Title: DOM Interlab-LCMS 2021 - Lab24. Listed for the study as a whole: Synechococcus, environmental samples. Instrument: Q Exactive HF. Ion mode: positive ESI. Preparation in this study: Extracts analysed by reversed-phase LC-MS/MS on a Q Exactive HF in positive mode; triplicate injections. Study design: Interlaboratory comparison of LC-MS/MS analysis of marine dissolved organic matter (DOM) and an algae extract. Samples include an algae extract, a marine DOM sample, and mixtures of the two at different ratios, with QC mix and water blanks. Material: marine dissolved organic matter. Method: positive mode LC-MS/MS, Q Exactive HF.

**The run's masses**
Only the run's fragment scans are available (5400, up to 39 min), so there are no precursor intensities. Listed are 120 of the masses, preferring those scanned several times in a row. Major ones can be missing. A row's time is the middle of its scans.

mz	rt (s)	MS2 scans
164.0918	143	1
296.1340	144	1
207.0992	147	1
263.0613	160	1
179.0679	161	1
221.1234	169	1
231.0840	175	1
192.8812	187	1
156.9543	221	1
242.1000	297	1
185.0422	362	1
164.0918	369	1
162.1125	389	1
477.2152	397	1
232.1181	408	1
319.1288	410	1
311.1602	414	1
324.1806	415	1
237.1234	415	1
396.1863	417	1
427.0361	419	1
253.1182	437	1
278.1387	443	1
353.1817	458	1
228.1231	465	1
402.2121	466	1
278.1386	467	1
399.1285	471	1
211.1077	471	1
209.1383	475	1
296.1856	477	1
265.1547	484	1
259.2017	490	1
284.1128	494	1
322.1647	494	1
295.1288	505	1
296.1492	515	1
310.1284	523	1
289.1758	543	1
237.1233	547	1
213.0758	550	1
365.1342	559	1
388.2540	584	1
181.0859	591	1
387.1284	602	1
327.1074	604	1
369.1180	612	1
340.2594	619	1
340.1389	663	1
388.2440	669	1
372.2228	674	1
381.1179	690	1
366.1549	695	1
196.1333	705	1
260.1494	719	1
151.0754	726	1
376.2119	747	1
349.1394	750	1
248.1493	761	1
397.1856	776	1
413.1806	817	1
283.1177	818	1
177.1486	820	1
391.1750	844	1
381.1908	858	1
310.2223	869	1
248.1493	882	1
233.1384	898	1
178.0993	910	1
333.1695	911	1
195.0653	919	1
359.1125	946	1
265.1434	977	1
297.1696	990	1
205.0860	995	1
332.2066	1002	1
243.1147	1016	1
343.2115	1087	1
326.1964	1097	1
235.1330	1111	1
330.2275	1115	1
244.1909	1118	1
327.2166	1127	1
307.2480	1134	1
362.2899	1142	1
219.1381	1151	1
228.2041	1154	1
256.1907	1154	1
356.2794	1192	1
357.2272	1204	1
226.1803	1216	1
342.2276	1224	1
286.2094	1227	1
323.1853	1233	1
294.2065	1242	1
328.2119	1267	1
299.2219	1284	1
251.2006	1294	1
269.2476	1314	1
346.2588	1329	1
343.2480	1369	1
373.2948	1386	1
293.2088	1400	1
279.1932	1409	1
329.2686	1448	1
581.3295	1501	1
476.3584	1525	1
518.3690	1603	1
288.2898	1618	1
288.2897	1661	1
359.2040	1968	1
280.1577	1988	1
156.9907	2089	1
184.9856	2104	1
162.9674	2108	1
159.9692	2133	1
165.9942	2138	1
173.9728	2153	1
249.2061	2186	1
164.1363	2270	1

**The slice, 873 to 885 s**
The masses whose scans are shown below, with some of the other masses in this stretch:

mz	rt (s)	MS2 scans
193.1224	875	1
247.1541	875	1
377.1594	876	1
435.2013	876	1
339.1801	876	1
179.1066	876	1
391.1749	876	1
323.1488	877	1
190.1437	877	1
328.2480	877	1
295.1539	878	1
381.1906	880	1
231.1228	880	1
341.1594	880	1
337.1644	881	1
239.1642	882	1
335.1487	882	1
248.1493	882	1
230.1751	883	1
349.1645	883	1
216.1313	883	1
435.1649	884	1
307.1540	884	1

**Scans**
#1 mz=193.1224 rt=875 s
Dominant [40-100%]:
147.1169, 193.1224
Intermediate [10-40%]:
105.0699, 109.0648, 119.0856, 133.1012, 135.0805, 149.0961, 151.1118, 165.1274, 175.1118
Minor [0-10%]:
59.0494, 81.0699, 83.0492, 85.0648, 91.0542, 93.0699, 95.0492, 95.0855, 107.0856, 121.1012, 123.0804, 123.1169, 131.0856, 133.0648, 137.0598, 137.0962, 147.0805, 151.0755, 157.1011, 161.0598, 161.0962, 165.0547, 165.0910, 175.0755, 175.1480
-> The ion is C12H17O2+.
Assigned peaks: 59.0494 C3H7O+; 81.0699 C6H9+; 83.0492 C5H7O+; 85.0648 C5H9O+; 91.0542 C7H7+; 93.0699 C7H9+; 95.0492 C6H7O+ loss of C6H10O; 95.0855 C7H11+ loss of C5H6O2; 105.0699 C8H9+ loss of C4H8O2; 107.0856 C8H11+ loss of C4H6O2; 109.0648 C7H9O+ loss of C5H8O; 119.0856 C9H11+ loss of C3H6O2; 121.1012 C9H13+ loss of C3H4O2; 123.0804 C8H11O+ loss of C4H6O; 123.1169 C9H15+ loss of C3H2O2; 131.0856 C10H11+ loss of C2H6O2; 133.0648 C9H9O+ loss of C3H8O; 133.1012 C10H13+ loss of C2H4O2; 135.0805 C9H11O+ loss of C3H6O; 137.0598 C8H9O2+ loss of C4H8; 137.0962 C9H13O+ loss of C3H4O; 147.0805 C10H11O+ loss of C2H6O; 147.1169 C11H15+ loss of CH2O2; 149.0961 C10H13O+ loss of C2H4O; 151.0755 C9H11O2+ loss of C3H6; 151.1118 C10H15O+ loss of C2H2O; 157.1011 C12H13+ loss of 2 H2O; 161.0962 C11H13O+ loss of CH4O; 165.0910 C10H13O2+ loss of C2H4; 165.1274 C11H17O+ loss of CO; 175.1118 C12H15O+ loss of H2O; 193.1224 C12H17O2+ precursor

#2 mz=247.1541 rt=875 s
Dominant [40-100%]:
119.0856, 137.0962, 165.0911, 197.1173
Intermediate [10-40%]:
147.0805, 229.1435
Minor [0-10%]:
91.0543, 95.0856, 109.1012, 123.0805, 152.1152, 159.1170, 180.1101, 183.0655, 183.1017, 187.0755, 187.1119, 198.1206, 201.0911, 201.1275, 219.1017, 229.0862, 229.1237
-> Ion C12H23O5+, likely [M+H]+ of C12H22O5; structure open.
Assigned peaks: 119.0856 C9H11+; 137.0962 C9H13O+; 147.0805 C10H11O+; 165.0911 C10H13O2+; 183.1017 C10H15O3+; 197.1173 C11H17O3+; 229.1435 C12H21O4+ loss of H2O

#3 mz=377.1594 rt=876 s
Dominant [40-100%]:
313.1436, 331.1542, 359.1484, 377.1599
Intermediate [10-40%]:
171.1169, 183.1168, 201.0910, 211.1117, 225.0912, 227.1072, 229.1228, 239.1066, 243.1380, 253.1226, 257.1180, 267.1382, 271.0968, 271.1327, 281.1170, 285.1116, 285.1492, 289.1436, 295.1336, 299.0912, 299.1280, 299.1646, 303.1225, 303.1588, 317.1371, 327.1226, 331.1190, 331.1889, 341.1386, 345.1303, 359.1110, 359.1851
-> Ion C20H25O7+, likely [M+H]+ of C20H24O7; structure open.
Assigned peaks: 171.1169 C13H15+; 183.1168 C14H15+; 201.0910 C13H13O2+; 211.1117 C15H15O+; 225.0912 C15H13O2+; 227.1072 C15H15O2+; 229.1228 C15H17O2+; 239.1066 C16H15O2+; 243.1380 C16H19O2+; 253.1226 C17H17O2+; 257.1180 C16H17O3+; 267.1382 C18H19O2+; 271.0968 C16H15O4+; 271.1327 C17H19O3+; 281.1170 C18H17O3+; 285.1116 C17H17O4+ loss of C3H8O3; 285.1492 C18H21O3+ loss of C2H4O4; 289.1436 C17H21O4+ loss of C3H4O3; 295.1336 C19H19O3+; 299.0912 C17H15O5+; 299.1280 C18H19O4+ loss of C2H6O3; 299.1646 C19H23O3+ loss of CH2O4; 303.1225 C17H19O5+ loss of C3H6O2; 303.1588 C18H23O4+ loss of C2H2O3; 313.1436 C19H21O4+ loss of CH2O2 + H2O; 327.1226 C19H19O5+; 331.1542 C19H23O5+ loss of CH2O2; 341.1386 C20H21O5+ loss of 2 H2O; 359.1484 C20H23O6+ loss of H2O; 377.1599 C20H25O7+ precursor

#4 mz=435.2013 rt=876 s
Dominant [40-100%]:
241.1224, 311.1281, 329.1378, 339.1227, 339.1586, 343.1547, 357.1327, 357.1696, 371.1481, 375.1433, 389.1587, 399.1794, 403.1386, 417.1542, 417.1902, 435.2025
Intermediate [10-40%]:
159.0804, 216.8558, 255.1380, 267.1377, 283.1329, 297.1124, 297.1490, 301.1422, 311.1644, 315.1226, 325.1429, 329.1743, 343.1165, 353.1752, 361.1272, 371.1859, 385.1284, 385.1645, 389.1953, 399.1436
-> Ion C23H31O8+, likely [M+H]+ of C23H30O8; structure open.
Assigned peaks: 159.0804 C11H11O+; 241.1224 C16H17O2+; 255.1380 C17H19O2+; 267.1377 C18H19O2+; 283.1329 C18H19O3+; 297.1490 C19H21O3+; 311.1644 C20H23O3+; 315.1226 C18H19O5+; 325.1429 C20H21O4+; 329.1378 C19H21O5+; 329.1743 C20H25O4+; 339.1227 C20H19O5+; 339.1586 C21H23O4+; 343.1547 C20H23O5+ loss of C3H8O3; 353.1752 C22H25O4+; 357.1327 C20H21O6+; 357.1696 C21H25O5+ loss of C2H6O3; 371.1859 C22H27O5+ loss of CH2O2 + H2O; 375.1433 C20H23O7+ loss of C3H8O; 385.1645 C22H25O6+; 389.1587 C21H25O7+ loss of C2H6O; 389.1953 C22H29O6+ loss of CH2O2; 417.1902 C23H29O7+ loss of H2O; 435.2025 C23H31O8+ precursor

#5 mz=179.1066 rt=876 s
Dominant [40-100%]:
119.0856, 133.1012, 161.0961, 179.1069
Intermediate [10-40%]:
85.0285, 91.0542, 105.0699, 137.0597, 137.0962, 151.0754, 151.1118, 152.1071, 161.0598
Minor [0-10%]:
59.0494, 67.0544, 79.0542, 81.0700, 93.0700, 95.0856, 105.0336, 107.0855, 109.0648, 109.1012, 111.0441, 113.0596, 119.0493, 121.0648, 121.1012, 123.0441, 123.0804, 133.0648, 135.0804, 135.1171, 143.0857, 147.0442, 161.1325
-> The ion is C11H15O2+.
Assigned peaks: 59.0494 C3H7O+; 67.0544 C5H7+; 79.0542 C6H7+; 81.0700 C6H9+ loss of C5H6O2; 85.0285 C4H5O2+ loss of C7H10; 91.0542 C7H7+ loss of C4H8O2; 93.0700 C7H9+ loss of C4H6O2; 95.0856 C7H11+ loss of C4H4O2; 105.0336 C7H5O+ loss of C4H10O; 105.0699 C8H9+ loss of C3H6O2; 107.0855 C8H11+ loss of C3H4O2; 109.0648 C7H9O+ loss of C4H6O; 109.1012 C8H13+ loss of C3H2O2; 111.0441 C6H7O2+ loss of C5H8; 113.0596 C6H9O2+ loss of C5H6; 119.0493 C8H7O+ loss of C3H8O; 119.0856 C9H11+ loss of C2H4O2; 121.0648 C8H9O+ loss of C3H6O; 121.1012 C9H13+ loss of C2H2O2; 123.0441 C7H7O2+ loss of C4H8; 123.0804 C8H11O+ loss of C3H4O; 133.0648 C9H9O+ loss of C2H6O; 133.1012 C10H13+ loss of CH2O2; 135.0804 C9H11O+ loss of C2H4O; 135.1171 C10H15+ loss of CO2; 137.0597 C8H9O2+ loss of C3H6; 137.0962 C9H13O+ loss of C2H2O; 143.0857 C11H11+ loss of 2 H2O; 151.0754 C9H11O2+ loss of C2H4; 151.1118 C10H15O+ loss of CO; 161.0961 C11H13O+ loss of H2O; 179.1069 C11H15O2+ precursor

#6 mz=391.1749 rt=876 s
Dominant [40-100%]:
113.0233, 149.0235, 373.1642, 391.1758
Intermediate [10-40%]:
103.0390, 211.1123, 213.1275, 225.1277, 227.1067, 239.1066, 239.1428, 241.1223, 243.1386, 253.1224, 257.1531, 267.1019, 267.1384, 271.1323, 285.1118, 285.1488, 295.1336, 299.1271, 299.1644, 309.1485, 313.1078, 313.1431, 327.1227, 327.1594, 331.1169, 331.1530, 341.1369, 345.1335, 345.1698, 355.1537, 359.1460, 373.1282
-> Ion C21H27O7+, likely [M+H]+ of C21H26O7; structure open.
Assigned peaks: 103.0390 C4H7O3+; 113.0233 C5H5O3+; 149.0235 C8H5O3+; 211.1123 C15H15O+; 213.1275 C15H17O+; 225.1277 C16H17O+; 227.1067 C15H15O2+; 239.1066 C16H15O2+; 239.1428 C17H19O+; 241.1223 C16H17O2+; 243.1386 C16H19O2+; 253.1224 C17H17O2+; 257.1531 C17H21O2+; 267.1384 C18H19O2+; 271.1323 C17H19O3+; 285.1118 C17H17O4+; 285.1488 C18H21O3+; 295.1336 C19H19O3+; 299.1271 C18H19O4+ loss of C3H8O3; 299.1644 C19H23O3+ loss of C2H4O4; 309.1485 C20H21O3+; 313.1078 C18H17O5+; 313.1431 C19H21O4+ loss of C2H6O3; 327.1227 C19H19O5+; 327.1594 C20H23O4+ loss of CH2O2 + H2O; 345.1335 C19H21O6+ loss of C2H6O; 345.1698 C20H25O5+ loss of CH2O2; 355.1537 C21H23O5+ loss of 2 H2O; 373.1642 C21H25O6+ loss of H2O; 391.1758 C21H27O7+ precursor
Ranked candidates for C21H26O7 [M+H]+: Salvinorin B, COC(=O)C1CC(O)C(=O)C2C1(C)CCC1C(=O)OC(c3ccoc3)CC12C: 0.39; COC1=CC(O)C2CC3OC(=O)CC4C(C)=C(OC)C(=O)C(C2(C)C1=O)C34C: 0.11; none of these: 0.50

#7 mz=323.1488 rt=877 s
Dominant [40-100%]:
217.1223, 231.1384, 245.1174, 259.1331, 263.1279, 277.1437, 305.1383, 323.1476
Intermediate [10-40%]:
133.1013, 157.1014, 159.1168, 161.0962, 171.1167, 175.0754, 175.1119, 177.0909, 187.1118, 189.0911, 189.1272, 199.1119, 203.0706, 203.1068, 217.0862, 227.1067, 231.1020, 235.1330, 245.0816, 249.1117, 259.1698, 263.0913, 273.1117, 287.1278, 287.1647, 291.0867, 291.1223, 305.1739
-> The ion is C17H23O6+.
Assigned peaks: 133.1013 C10H13+; 157.1014 C12H13+; 159.1168 C12H15+; 161.0962 C11H13O+; 171.1167 C13H15+; 175.0754 C11H11O2+; 175.1119 C12H15O+; 177.0909 C11H13O2+; 187.1118 C13H15O+; 189.0911 C12H13O2+; 189.1272 C13H17O+; 199.1119 C14H15O+; 203.0706 C12H11O3+; 203.1068 C13H15O2+; 217.0862 C13H13O3+; 217.1223 C14H17O2+; 227.1067 C15H15O2+; 231.1020 C14H15O3+ loss of C3H8O3; 231.1384 C15H19O2+ loss of C2H4O4; 235.1330 C14H19O3+ loss of C3H4O3; 245.0816 C14H13O4+; 245.1174 C15H17O3+ loss of C2H6O3; 249.1117 C14H17O4+ loss of C3H6O2; 259.1331 C16H19O3+ loss of CH2O2 + H2O; 263.0913 C14H15O5+ loss of C3H8O; 263.1279 C15H19O4+ loss of C2H4O2; 273.1117 C16H17O4+; 277.1437 C16H21O4+ loss of CH2O2; 287.1278 C17H19O4+ loss of 2 H2O; 291.1223 C16H19O5+ loss of CH4O; 305.1383 C17H21O5+ loss of H2O; 323.1476 C17H23O6+ precursor

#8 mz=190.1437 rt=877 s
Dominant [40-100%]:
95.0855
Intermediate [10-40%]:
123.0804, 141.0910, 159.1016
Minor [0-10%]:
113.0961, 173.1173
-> The ion is C9H20NO3+.
Assigned peaks: 95.0855 C7H11+; 123.0804 C8H11O+; 141.0910 C8H13O2+; 159.1016 C8H15O3+ loss of CH5N; 173.1173 C9H17O3+ loss of NH3

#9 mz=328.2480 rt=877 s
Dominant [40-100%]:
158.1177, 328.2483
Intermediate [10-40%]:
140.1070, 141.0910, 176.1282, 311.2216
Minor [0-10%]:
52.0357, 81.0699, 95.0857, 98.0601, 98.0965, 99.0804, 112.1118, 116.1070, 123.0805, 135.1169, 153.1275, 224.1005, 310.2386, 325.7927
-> Level 3: C18H33NO4 | [M+H]+ | CC(C)CC1NC(=O)CCCCCCCC(C)OC(=O)CC1O or isomer.
Assigned peaks: 112.1118 C7H14N+; 116.1070 C6H14NO+; 123.0805 C8H11O+; 135.1169 C10H15+; 140.1070 C8H14NO+; 158.1177 C8H16NO2+; 176.1282 C8H18NO3+; 310.2386 C18H32NO3+ loss of H2O; 328.2483 C18H34NO4+ precursor

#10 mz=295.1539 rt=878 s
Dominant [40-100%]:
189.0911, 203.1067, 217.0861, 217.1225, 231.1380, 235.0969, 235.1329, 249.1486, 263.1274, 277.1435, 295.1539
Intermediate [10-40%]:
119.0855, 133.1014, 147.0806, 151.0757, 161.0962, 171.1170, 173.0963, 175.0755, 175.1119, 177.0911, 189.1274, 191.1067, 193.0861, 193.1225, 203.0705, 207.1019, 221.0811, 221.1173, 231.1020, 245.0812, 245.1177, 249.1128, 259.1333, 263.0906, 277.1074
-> The ion is C16H23O5+.
Assigned peaks: 119.0855 C9H11+; 133.1014 C10H13+; 147.0806 C10H11O+; 151.0757 C9H11O2+; 161.0962 C11H13O+; 171.1170 C13H15+; 173.0963 C12H13O+; 175.0755 C11H11O2+; 175.1119 C12H15O+; 177.0911 C11H13O2+; 189.0911 C12H13O2+; 189.1274 C13H17O+; 191.1067 C12H15O2+; 193.0861 C11H13O3+; 193.1225 C12H17O2+; 203.1067 C13H15O2+ loss of C3H8O3; 207.1019 C12H15O3+ loss of C4H8O2; 217.0861 C13H13O3+; 217.1225 C14H17O2+ loss of C2H6O3; 221.0811 C12H13O4+ loss of C4H10O; 221.1173 C13H17O3+ loss of C3H6O2; 231.1020 C14H15O3+; 231.1380 C15H19O2+ loss of CH2O2 + H2O; 235.0969 C13H15O4+ loss of C3H8O; 235.1329 C14H19O3+ loss of C2H4O2; 245.1177 C15H17O3+; 249.1128 C14H17O4+ loss of C2H6O; 249.1486 C15H21O3+ loss of CH2O2; 259.1333 C16H19O3+ loss of 2 H2O; 263.1274 C15H19O4+ loss of CH4O; 277.1435 C16H21O4+ loss of H2O; 295.1539 C16H23O5+ precursor

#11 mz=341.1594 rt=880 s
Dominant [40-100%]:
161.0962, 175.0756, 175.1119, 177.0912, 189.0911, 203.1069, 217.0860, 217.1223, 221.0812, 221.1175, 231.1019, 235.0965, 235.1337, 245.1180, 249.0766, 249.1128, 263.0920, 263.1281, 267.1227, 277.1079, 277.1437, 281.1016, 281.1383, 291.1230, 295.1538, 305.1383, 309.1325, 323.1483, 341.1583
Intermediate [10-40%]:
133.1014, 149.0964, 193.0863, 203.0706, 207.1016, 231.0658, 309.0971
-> Ion C17H25O7+, likely [M+H]+ of C17H24O7; structure open.
Assigned peaks: 133.1014 C10H13+; 149.0964 C10H13O+; 161.0962 C11H13O+; 175.0756 C11H11O2+; 175.1119 C12H15O+; 177.0912 C11H13O2+; 189.0911 C12H13O2+; 193.0863 C11H13O3+; 203.1069 C13H15O2+; 207.1016 C12H15O3+; 217.1223 C14H17O2+; 221.0812 C12H13O4+; 221.1175 C13H17O3+; 231.1019 C14H15O3+; 235.0965 C13H15O4+; 235.1337 C14H19O3+; 245.1180 C15H17O3+; 249.1128 C14H17O4+ loss of C3H8O3; 263.0920 C14H15O5+; 263.1281 C15H19O4+ loss of C2H6O3; 267.1227 C14H19O5+ loss of C3H6O2; 277.1079 C15H17O5+; 277.1437 C16H21O4+ loss of CH2O2 + H2O; 281.1016 C14H17O6+ loss of C3H8O; 281.1383 C15H21O5+ loss of C2H4O2; 291.1230 C16H19O5+; 295.1538 C16H23O5+ loss of CH2O2; 305.1383 C17H21O5+ loss of 2 H2O; 323.1483 C17H23O6+ loss of H2O; 341.1583 C17H25O7+ precursor

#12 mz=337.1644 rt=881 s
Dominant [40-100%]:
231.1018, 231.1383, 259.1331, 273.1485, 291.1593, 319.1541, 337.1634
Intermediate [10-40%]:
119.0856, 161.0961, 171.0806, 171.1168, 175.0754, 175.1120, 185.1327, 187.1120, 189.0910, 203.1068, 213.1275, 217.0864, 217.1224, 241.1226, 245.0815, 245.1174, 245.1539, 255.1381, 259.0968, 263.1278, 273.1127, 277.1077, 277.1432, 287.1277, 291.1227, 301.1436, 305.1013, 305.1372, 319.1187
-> Ion C18H25O6+, likely [M+H]+ of C18H24O6; structure open.
Assigned peaks: 119.0856 C9H11+; 161.0961 C11H13O+; 171.0806 C12H11O+; 171.1168 C13H15+; 175.0754 C11H11O2+; 175.1120 C12H15O+; 185.1327 C14H17+; 187.1120 C13H15O+; 189.0910 C12H13O2+; 203.1068 C13H15O2+; 213.1275 C15H17O+; 217.0864 C13H13O3+; 217.1224 C14H17O2+; 231.1018 C14H15O3+; 231.1383 C15H19O2+; 241.1226 C16H17O2+; 245.1174 C15H17O3+ loss of C3H8O3; 245.1539 C16H21O2+ loss of C2H4O4; 255.1381 C17H19O2+; 259.0968 C15H15O4+; 259.1331 C16H19O3+ loss of C2H6O3; 263.1278 C15H19O4+ loss of C3H6O2; 273.1127 C16H17O4+; 273.1485 C17H21O3+ loss of CH2O2 + H2O; 277.1077 C15H17O5+ loss of C3H8O; 277.1432 C16H21O4+ loss of C2H4O2; 287.1277 C17H19O4+; 291.1227 C16H19O5+ loss of C2H6O; 291.1593 C17H23O4+ loss of CH2O2; 301.1436 C18H21O4+ loss of 2 H2O; 319.1541 C18H23O5+ loss of H2O; 337.1634 C18H25O6+ precursor

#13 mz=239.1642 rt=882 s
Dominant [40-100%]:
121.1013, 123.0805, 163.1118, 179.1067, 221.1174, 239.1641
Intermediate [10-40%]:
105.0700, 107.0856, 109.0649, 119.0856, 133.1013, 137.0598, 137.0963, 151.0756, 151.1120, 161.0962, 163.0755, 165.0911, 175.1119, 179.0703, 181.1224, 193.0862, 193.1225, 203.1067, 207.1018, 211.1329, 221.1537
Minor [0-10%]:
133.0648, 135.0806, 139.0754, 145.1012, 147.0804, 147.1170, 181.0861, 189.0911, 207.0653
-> The ion is C14H23O3+.
Assigned peaks: 105.0700 C8H9+; 107.0856 C8H11+; 109.0649 C7H9O+; 119.0856 C9H11+; 121.1013 C9H13+; 123.0805 C8H11O+; 133.1013 C10H13+; 135.0806 C9H11O+; 137.0598 C8H9O2+; 137.0963 C9H13O+; 139.0754 C8H11O2+; 145.1012 C11H13+; 147.1170 C11H15+ loss of C3H8O3; 151.0756 C9H11O2+ loss of C5H12O; 151.1120 C10H15O+ loss of C4H8O2; 161.0962 C11H13O+; 163.1118 C11H15O+ loss of C3H8O2; 165.0911 C10H13O2+ loss of C4H10O; 175.1119 C12H15O+; 179.1067 C11H15O2+ loss of C3H8O; 181.0861 C10H13O3+ loss of C4H10; 181.1224 C11H17O2+ loss of C3H6O; 193.1225 C12H17O2+ loss of C2H6O; 211.1329 C12H19O3+ loss of C2H4; 221.1537 C14H21O2+ loss of H2O; 239.1641 C14H23O3+ precursor

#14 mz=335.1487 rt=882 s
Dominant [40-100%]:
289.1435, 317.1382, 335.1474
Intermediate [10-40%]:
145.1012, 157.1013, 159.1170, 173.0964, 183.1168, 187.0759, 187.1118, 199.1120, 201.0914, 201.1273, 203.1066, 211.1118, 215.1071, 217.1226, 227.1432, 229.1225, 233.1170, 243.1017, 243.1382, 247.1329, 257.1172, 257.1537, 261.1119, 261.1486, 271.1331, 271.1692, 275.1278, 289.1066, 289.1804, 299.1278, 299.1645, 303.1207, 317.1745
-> The ion is C18H23O6+.
Assigned peaks: 145.1012 C11H13+; 157.1013 C12H13+; 159.1170 C12H15+; 173.0964 C12H13O+; 183.1168 C14H15+; 187.0759 C12H11O2+; 187.1118 C13H15O+; 199.1120 C14H15O+; 201.0914 C13H13O2+; 201.1273 C14H17O+; 203.1066 C13H15O2+; 211.1118 C15H15O+; 215.1071 C14H15O2+; 217.1226 C14H17O2+; 227.1432 C16H19O+; 229.1225 C15H17O2+; 233.1170 C14H17O3+; 243.1017 C15H15O3+ loss of C3H8O3; 243.1382 C16H19O2+ loss of C2H4O4; 247.1329 C15H19O3+ loss of C3H4O3; 257.1172 C16H17O3+ loss of C2H6O3; 257.1537 C17H21O2+ loss of CH2O4; 261.1119 C15H17O4+ loss of C3H6O2; 261.1486 C16H21O3+ loss of C2H2O3; 271.1331 C17H19O3+ loss of CH2O2 + H2O; 275.1278 C16H19O4+ loss of C2H4O2; 289.1066 C16H17O5+ loss of C2H6O; 289.1435 C17H21O4+ loss of CH2O2; 299.1278 C18H19O4+ loss of 2 H2O; 317.1382 C18H21O5+ loss of H2O; 335.1474 C18H23O6+ precursor

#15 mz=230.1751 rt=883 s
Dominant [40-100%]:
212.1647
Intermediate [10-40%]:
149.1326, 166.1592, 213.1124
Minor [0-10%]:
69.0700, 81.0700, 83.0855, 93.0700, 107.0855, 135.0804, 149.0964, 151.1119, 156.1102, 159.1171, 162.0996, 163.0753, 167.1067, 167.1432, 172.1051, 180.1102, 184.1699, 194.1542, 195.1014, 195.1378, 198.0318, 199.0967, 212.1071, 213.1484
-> Ion C12H24NO3+, likely [M+H]+ of C12H23NO3; structure open.
Assigned peaks: 83.0855 C6H11+; 149.1326 C11H17+; 166.1592 C11H20N+ loss of CH2O2 + H2O; 167.1067 C10H15O2+; 167.1432 C11H19O+ loss of CH5NO2; 184.1699 C11H22NO+ loss of CH2O2; 212.1647 C12H22NO2+ loss of H2O
Ranked candidates for C12H23NO3 [M+H]+: 12-amino-12-oxododecanoic acid, NC(=O)CCCCCCCCCCC(=O)O (in silico): 0.21; none of these: 0.79

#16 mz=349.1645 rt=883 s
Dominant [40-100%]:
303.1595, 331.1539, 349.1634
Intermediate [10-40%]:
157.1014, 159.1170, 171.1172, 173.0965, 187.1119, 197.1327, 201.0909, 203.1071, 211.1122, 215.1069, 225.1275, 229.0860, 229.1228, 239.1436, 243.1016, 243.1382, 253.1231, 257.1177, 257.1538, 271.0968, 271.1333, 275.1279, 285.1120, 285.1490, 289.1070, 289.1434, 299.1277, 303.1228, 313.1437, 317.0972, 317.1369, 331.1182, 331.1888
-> The ion is C19H25O6+.
Assigned peaks: 157.1014 C12H13+; 159.1170 C12H15+; 171.1172 C13H15+; 173.0965 C12H13O+; 187.1119 C13H15O+; 197.1327 C15H17+; 201.0909 C13H13O2+; 203.1071 C13H15O2+; 211.1122 C15H15O+; 215.1069 C14H15O2+; 225.1275 C16H17O+; 229.0860 C14H13O3+; 229.1228 C15H17O2+; 239.1436 C17H19O+; 243.1016 C15H15O3+; 243.1382 C16H19O2+; 253.1231 C17H17O2+; 257.1177 C16H17O3+ loss of C3H8O3; 257.1538 C17H21O2+ loss of C2H4O4; 271.0968 C16H15O4+; 271.1333 C17H19O3+ loss of C2H6O3; 275.1279 C16H19O4+ loss of C3H6O2; 285.1120 C17H17O4+; 285.1490 C18H21O3+ loss of CH2O2 + H2O; 289.1070 C16H17O5+ loss of C3H8O; 289.1434 C17H21O4+ loss of C2H4O2; 299.1277 C18H19O4+; 303.1228 C17H19O5+ loss of C2H6O; 303.1595 C18H23O4+ loss of CH2O2; 313.1437 C19H21O4+ loss of 2 H2O; 331.1539 C19H23O5+ loss of H2O; 349.1634 C19H25O6+ precursor

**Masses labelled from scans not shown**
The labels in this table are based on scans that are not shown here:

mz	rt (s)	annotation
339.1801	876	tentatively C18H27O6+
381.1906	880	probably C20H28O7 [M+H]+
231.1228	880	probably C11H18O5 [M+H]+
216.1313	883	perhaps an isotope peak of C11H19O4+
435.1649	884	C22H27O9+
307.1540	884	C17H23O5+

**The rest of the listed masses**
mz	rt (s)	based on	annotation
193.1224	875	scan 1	C12H17O2+
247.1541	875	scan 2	probably C12H22O5 [M+H]+
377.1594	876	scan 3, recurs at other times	probably C20H24O7 [M+H]+ (perhaps background, or a peak's tail)
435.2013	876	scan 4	probably C23H30O8 [M+H]+
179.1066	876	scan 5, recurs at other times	C11H15O2+ (perhaps background, or a peak's tail)
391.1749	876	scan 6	probably C21H26O7 [M+H]+
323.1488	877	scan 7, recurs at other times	C17H23O6+ (perhaps background, or a peak's tail)
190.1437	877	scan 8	C9H20NO3+
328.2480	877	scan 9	tentatively CC(C)CC1NC(=O)CCCCCCCC(C)OC(=O)CC1O or an isomer, C18H33NO4 [M+H]+
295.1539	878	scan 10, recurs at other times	C16H23O5+ (perhaps background, or a peak's tail)
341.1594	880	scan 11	probably C17H24O7 [M+H]+
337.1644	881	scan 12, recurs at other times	probably C18H24O6 [M+H]+ (perhaps background, or a peak's tail)
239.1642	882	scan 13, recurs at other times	C14H23O3+ (perhaps background, or a peak's tail)
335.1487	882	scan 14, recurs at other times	C18H23O6+ (perhaps background, or a peak's tail)
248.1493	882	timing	probably [M+NH4]+ of the molecule that gives 231.1228 (C11H18O5)
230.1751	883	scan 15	probably C12H23NO3 [M+H]+
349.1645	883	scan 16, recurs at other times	C19H25O6+ (perhaps background, or a peak's tail)

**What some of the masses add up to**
- At 880 s, 2 masses probably come from one molecule, C11H18O5: 231.1228 [M+H]+ and 248.1493 [M+NH4]+.